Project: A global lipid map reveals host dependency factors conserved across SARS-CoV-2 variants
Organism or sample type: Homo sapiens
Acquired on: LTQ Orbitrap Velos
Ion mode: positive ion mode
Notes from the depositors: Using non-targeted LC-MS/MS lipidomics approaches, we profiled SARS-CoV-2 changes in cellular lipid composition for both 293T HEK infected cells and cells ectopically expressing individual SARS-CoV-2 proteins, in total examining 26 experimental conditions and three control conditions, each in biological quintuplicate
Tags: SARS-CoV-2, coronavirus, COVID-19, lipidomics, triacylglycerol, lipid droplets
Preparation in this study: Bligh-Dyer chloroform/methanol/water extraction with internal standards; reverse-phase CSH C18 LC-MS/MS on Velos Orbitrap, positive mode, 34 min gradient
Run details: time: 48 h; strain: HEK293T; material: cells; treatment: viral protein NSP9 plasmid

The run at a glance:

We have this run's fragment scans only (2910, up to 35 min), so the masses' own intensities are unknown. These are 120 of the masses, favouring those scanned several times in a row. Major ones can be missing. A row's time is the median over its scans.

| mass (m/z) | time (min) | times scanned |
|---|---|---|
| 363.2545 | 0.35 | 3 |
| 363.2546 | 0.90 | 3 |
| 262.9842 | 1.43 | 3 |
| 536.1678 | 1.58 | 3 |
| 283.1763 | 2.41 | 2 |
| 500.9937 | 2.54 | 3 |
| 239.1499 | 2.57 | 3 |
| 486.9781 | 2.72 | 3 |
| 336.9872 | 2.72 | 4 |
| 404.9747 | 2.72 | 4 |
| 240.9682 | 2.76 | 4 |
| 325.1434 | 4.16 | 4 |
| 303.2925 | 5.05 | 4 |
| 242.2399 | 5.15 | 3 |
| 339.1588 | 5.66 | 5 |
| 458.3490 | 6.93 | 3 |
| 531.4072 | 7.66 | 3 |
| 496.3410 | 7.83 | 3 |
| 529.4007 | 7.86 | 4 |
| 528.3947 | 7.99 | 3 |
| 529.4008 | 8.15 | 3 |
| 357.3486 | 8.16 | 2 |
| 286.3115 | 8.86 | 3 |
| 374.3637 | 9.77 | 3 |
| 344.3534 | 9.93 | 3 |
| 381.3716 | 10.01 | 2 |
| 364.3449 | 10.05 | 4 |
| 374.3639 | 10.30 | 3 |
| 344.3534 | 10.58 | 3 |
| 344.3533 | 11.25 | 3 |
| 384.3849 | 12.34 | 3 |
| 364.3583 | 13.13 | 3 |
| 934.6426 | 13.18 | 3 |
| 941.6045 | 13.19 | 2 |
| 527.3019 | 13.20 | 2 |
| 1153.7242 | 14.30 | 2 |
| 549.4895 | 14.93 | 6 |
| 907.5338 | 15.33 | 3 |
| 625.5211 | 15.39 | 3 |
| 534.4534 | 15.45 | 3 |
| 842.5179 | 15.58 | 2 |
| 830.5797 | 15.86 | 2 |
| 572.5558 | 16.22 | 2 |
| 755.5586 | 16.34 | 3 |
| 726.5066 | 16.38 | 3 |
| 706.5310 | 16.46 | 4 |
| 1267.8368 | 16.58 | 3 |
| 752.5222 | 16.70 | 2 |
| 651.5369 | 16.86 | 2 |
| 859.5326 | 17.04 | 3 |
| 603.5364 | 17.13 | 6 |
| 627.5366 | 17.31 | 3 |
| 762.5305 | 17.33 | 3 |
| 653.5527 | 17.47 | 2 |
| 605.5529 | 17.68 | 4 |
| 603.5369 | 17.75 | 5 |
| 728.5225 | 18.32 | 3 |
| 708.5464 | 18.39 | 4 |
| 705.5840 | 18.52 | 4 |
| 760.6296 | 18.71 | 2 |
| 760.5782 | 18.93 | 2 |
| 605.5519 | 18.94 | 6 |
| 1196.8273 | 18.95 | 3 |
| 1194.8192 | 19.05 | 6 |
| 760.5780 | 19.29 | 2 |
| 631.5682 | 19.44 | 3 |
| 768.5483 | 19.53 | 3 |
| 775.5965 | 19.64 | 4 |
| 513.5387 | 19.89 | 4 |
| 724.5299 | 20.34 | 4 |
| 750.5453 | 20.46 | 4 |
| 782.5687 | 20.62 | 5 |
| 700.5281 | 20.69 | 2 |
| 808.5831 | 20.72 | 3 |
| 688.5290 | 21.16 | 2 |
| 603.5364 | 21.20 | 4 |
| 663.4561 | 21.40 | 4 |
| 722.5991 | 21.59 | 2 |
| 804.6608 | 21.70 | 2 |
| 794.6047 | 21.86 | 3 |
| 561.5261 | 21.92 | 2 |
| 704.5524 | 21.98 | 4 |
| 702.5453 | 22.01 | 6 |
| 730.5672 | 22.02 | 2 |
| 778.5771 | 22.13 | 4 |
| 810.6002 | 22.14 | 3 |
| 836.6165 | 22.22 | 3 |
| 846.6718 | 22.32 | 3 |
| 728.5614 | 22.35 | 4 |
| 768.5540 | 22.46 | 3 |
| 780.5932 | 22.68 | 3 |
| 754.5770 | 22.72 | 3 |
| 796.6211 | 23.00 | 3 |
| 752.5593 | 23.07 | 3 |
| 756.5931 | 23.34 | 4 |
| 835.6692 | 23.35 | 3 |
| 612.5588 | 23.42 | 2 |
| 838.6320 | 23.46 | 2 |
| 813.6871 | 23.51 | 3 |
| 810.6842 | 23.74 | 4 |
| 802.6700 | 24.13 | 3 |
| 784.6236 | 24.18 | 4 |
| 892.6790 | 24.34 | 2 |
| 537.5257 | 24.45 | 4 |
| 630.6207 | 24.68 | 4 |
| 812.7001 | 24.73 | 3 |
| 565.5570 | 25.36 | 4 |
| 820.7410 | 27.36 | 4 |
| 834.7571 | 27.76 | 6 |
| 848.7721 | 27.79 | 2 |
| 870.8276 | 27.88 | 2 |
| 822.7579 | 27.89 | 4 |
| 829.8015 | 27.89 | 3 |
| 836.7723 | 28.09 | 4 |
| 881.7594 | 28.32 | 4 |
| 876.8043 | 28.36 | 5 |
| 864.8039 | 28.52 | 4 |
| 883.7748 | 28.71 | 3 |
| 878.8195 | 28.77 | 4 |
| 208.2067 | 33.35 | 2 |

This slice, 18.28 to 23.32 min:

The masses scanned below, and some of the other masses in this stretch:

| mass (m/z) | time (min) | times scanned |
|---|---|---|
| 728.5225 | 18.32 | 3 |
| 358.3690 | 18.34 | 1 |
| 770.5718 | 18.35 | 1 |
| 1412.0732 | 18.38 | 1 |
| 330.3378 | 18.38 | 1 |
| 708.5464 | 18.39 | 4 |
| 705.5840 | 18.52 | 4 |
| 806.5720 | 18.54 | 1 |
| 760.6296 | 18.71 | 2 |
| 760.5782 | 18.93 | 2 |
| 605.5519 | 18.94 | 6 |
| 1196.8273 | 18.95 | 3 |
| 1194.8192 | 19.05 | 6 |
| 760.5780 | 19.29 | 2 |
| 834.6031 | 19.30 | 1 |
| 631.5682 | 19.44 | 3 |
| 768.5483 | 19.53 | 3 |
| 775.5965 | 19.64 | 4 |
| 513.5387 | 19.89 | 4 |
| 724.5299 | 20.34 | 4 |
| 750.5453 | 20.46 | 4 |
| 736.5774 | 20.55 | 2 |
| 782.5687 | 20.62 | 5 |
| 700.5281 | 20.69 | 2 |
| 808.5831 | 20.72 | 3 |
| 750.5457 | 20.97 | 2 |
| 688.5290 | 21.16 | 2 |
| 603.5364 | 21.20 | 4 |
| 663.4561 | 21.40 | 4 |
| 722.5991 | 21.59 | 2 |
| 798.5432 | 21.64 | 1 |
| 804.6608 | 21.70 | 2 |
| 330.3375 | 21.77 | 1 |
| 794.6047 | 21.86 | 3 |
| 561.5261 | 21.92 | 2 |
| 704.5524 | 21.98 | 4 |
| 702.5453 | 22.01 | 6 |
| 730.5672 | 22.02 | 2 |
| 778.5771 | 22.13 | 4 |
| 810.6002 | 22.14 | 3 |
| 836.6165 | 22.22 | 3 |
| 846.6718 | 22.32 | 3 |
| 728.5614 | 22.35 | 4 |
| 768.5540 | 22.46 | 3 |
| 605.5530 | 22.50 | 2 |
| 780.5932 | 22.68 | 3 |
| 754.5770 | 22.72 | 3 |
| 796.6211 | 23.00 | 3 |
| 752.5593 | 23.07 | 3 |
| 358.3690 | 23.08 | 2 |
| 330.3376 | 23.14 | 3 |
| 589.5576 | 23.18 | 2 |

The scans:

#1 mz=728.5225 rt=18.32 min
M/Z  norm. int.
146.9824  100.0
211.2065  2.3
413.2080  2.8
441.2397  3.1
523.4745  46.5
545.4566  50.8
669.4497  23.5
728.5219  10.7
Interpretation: C38H76NNaO8P+; most likely C38H76NO8P as [M+Na]+. No structure assigned. Likely class: Glycerophospholipids.
Peaks:
146.9824: C2H5NaO4P+
523.4745: C33H63O4+
545.4566: C33H62NaO4+
669.4497: C35H67NaO8P+ loss of C3H9N
728.5219: C38H76NNaO8P+ (precursor)

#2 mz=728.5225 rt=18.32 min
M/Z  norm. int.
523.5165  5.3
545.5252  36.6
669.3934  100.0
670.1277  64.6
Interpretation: Ion formula C38H76NNaO8P+; adduct and structure open. This scan alone may not settle the call. Much of the strong signal is not assigned to this ion.

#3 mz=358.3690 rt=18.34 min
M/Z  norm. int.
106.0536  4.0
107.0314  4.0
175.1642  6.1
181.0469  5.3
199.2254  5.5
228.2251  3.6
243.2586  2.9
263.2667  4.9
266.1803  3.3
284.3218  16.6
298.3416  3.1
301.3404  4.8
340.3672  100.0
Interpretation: Best ion formula, uncertain: C22H48NO2+.

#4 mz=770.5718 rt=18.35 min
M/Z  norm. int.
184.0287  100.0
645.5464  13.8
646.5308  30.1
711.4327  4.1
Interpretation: Best ion formula, uncertain: C43H81NO8P+. Likely class: Glycerophospholipids.
Peaks:
184.0287: C8H9O3P+•
645.5464: C41H73O5+

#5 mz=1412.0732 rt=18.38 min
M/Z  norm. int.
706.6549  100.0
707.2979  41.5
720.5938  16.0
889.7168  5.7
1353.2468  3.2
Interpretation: Best ion formula, uncertain: C76H153N2O16P2+. Another ion of the same compound would help confirm this. Much of the strong signal is not assigned to this ion.

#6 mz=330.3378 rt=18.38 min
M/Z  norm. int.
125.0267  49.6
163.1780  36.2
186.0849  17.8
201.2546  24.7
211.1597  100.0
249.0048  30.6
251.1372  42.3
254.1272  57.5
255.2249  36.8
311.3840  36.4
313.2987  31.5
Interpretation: Best ion formula, uncertain: C20H44NO2+. Much of the strong signal is not assigned to this ion.

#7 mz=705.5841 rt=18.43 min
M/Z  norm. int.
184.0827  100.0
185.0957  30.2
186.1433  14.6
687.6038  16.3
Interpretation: Best ion formula, uncertain: C47H77O4+. This scan alone may not settle the call. Much of the strong signal is not assigned to this ion.

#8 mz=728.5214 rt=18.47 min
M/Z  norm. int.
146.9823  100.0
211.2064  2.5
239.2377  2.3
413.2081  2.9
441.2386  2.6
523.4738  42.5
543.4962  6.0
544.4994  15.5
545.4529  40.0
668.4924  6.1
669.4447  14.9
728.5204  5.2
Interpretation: C38H76NNaO8P+; most likely C38H76NO8P as [M+Na]+. No structure assigned.
Peaks:
146.9823: C2H5NaO4P+
523.4738: C33H63O4+
728.5204: C38H76NNaO8P+ (precursor)

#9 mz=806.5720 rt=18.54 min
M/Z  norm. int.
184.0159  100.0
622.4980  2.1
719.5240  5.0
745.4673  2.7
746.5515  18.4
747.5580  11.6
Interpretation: C46H81NO8P+; most likely C46H80NO8P as [M+H]+. No structure assigned.
Peaks:
184.0159: C7H7NO3P+
746.5515: C44H77NO6P+ loss of C2H4O2
747.5580: C44H78NO6P+•

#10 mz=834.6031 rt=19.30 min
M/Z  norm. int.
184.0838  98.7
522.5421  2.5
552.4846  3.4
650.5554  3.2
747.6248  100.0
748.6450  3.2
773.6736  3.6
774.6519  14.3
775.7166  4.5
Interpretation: Best ion formula, uncertain: C48H85NO8P+. Much of the strong signal is not assigned to this ion.

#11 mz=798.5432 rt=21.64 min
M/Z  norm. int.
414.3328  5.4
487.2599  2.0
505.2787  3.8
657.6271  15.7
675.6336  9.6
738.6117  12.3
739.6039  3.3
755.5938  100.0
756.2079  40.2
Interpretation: Ion formula C45H78NNaO7P+; adduct and structure open. This scan alone may not settle the call. Much of the strong signal is not assigned to this ion.

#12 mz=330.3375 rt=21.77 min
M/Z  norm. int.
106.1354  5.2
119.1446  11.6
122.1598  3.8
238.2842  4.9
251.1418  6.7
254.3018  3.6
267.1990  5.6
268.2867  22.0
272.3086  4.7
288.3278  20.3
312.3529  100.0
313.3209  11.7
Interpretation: Best ion formula, uncertain: C20H44NO2+. This scan alone may not settle the call. Much of the strong signal is not assigned to this ion.

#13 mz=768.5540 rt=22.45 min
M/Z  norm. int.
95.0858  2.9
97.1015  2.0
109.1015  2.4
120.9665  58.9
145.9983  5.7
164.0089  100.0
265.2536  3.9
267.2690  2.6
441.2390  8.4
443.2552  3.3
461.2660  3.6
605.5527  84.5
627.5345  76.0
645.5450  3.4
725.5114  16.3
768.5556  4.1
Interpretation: Lipid PE 36:1 (C41H80NO8P, [M+Na]+); chains and positions are not fixed.
Peaks:
145.9983: C2H6NNaO3P+
164.0089: C2H8NNaO4P+
441.2390: C21H39NaO6P+
605.5527: C39H73O4+
627.5345: C39H72NaO4+
725.5114: C39H75NaO8P+ loss of C2H5N
768.5556: C41H80NNaO8P+ (precursor)

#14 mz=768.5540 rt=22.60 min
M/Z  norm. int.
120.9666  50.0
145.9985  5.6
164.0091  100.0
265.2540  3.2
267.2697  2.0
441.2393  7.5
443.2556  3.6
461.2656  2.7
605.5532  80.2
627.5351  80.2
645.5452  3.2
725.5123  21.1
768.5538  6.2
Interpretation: Lipid PE 36:1 (C41H80NO8P, [M+Na]+); chains and positions are not fixed.
Peaks:
145.9985: C2H6NNaO3P+
164.0091: C2H8NNaO4P+
441.2393: C21H39NaO6P+
605.5532: C39H73O4+
627.5351: C39H72NaO4+
725.5123: C39H75NaO8P+ loss of C2H5N
768.5538: C41H80NNaO8P+ (precursor)

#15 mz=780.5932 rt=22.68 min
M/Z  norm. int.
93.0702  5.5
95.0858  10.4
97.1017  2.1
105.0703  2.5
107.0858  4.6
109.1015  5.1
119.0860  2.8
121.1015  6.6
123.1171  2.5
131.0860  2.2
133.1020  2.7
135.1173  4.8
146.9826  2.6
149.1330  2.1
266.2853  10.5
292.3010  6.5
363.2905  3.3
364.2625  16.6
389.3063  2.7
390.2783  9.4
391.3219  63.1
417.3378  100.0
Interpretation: Ion formula C45H83NO7P+; adduct and structure open. Likely class: Glycerophospholipids.
Peaks:
93.0702: C7H9+
95.0858: C7H11+
107.0858: C8H11+
109.1015: C8H13+
121.1015: C9H13+
135.1173: C10H15+
266.2853: C18H36N+
292.3010: C20H38N+
364.2625: C18H39NO4P+
390.2783: C20H41NO4P+
391.3219: C25H43O3+
417.3378: C27H45O3+

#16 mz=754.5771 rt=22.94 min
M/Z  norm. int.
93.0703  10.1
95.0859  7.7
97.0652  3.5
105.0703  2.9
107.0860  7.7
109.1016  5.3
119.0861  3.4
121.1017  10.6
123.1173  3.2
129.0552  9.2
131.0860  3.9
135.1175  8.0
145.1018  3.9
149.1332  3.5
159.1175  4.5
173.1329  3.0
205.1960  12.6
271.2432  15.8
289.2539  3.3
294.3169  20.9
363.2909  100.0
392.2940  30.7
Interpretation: Ion formula C43H81NO7P+; adduct and structure open. Likely class: Glycerophospholipids.
Peaks:
93.0703: C7H9+
95.0859: C7H11+
107.0860: C8H11+
109.1016: C8H13+
121.1017: C9H13+
129.0552: C6H9O3+
135.1175: C10H15+
159.1175: C12H15+
205.1960: C15H25+
271.2432: C20H31+
294.3169: C20H40N+
363.2909: C23H39O3+
392.2940: C20H43NO4P+

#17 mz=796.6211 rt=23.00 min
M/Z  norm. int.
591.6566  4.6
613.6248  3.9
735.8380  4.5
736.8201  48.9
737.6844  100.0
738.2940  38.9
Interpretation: Best ion formula, uncertain: C44H88NNaO7P+. This scan alone may not settle the call. Much of the strong signal is not assigned to this ion.

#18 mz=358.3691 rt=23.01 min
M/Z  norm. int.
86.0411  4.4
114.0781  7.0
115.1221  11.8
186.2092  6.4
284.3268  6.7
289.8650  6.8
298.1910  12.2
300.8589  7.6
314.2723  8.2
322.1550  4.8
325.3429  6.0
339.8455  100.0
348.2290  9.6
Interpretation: Best ion formula, uncertain: C22H48NO2+.

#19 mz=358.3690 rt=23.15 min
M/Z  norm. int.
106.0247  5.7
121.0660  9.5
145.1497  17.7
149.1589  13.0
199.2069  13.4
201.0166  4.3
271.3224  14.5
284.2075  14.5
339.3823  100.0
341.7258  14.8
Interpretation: Best ion formula, uncertain: C22H48NO2+.

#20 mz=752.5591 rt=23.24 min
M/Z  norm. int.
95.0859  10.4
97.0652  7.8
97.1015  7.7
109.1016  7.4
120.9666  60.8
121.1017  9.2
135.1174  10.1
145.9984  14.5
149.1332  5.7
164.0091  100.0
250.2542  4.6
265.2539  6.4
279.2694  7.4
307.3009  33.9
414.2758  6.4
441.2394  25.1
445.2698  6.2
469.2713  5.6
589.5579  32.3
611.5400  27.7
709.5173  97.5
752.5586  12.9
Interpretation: C41H80NNaO7P+; most likely C41H80NO7P as [M+Na]+. No structure assigned. This scan alone may not settle the call.
Peaks:
95.0859: C7H11+
97.0652: C6H9O+
97.1015: C7H13+
109.1016: C8H13+
121.1017: C9H13+
135.1174: C10H15+
145.9984: C2H6NNaO3P+
149.1332: C11H17+
164.0091: C2H8NNaO4P+
250.2542: C17H32N+
265.2539: C18H33O+
279.2694: C19H35O+
307.3009: C21H39O+
414.2758: C20H42NNaO4P+
441.2394: C21H39NaO6P+
445.2698: C21H43NaO6P+
469.2713: C23H43NaO6P+
589.5579: C39H73O3+
611.5400: C39H72NaO3+
709.5173: C39H75NaO7P+ loss of C2H5N
752.5586: C41H80NNaO7P+ (precursor)

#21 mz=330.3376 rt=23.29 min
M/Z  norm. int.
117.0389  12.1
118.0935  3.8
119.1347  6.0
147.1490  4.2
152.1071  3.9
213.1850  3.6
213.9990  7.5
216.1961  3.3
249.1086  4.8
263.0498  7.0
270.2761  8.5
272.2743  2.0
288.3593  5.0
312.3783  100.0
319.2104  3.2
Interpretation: Best ion formula, uncertain: C20H44NO2+. Much of the strong signal is not assigned to this ion.

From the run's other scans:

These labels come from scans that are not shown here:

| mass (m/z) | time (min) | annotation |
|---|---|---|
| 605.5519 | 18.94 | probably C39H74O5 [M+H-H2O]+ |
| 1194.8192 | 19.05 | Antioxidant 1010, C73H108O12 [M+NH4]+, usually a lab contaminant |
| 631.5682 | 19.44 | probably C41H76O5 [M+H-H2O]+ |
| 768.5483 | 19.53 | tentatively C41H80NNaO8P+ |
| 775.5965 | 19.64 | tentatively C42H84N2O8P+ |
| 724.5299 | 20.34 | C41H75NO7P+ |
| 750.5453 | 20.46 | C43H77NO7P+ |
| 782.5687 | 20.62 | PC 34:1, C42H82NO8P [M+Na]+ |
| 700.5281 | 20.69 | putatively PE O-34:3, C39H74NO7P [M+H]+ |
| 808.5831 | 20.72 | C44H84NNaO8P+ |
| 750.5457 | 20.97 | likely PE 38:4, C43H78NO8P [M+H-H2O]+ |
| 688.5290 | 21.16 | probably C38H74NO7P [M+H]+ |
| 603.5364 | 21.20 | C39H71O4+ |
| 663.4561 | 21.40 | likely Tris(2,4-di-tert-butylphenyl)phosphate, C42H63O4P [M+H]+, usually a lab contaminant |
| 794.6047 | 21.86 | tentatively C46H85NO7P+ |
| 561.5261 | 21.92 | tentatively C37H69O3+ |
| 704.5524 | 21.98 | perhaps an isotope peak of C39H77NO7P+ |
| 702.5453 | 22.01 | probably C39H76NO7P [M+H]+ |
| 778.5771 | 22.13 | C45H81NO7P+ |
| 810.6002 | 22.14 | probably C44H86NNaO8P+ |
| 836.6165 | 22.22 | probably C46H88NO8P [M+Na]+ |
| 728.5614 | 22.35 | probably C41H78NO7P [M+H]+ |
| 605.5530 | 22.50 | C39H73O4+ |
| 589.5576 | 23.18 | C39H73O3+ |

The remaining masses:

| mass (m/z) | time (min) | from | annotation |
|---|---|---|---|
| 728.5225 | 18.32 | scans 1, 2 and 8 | probably C38H76NO8P [M+Na]+ |
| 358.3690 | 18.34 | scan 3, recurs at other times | tentatively C22H48NO2+ (perhaps background, or a peak's tail) |
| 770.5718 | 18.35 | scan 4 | tentatively C43H81NO8P+ |
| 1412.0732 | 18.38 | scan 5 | tentatively C76H153N2O16P2+ (the spectrum may be mixed) |
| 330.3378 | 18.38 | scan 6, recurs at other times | tentatively C20H44NO2+ (the spectrum may be mixed) (perhaps background, or a peak's tail) |
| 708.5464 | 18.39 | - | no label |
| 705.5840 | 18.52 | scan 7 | tentatively C47H77O4+ (the spectrum may be mixed) |
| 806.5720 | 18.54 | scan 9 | probably C46H80NO8P [M+H]+ |
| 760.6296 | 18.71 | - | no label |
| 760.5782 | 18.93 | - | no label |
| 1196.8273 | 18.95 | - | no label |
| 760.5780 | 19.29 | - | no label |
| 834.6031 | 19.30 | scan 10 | tentatively C48H85NO8P+ (the spectrum may be mixed) |
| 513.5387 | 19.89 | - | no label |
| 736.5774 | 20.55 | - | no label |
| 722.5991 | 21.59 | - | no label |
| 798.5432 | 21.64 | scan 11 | probably C45H78NNaO7P+ (the spectrum may be mixed) |
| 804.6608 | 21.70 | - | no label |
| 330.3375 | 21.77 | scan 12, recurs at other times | tentatively C20H44NO2+ (the spectrum may be mixed) (perhaps background, or a peak's tail) |
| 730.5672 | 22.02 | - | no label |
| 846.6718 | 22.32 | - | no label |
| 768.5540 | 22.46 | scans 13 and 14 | PE 36:1, C41H80NO8P [M+Na]+ |
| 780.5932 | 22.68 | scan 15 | C45H83NO7P+ |
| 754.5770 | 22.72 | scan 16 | C43H81NO7P+ |
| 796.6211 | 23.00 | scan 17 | tentatively C44H88NNaO7P+ (the spectrum may be mixed) |
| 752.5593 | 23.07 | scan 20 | probably C41H80NO7P [M+Na]+ |
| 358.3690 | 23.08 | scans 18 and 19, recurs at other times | tentatively C22H48NO2+ (perhaps background, or a peak's tail) |
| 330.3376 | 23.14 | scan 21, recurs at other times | tentatively C20H44NO2+ (the spectrum may be mixed) (perhaps background, or a peak's tail) |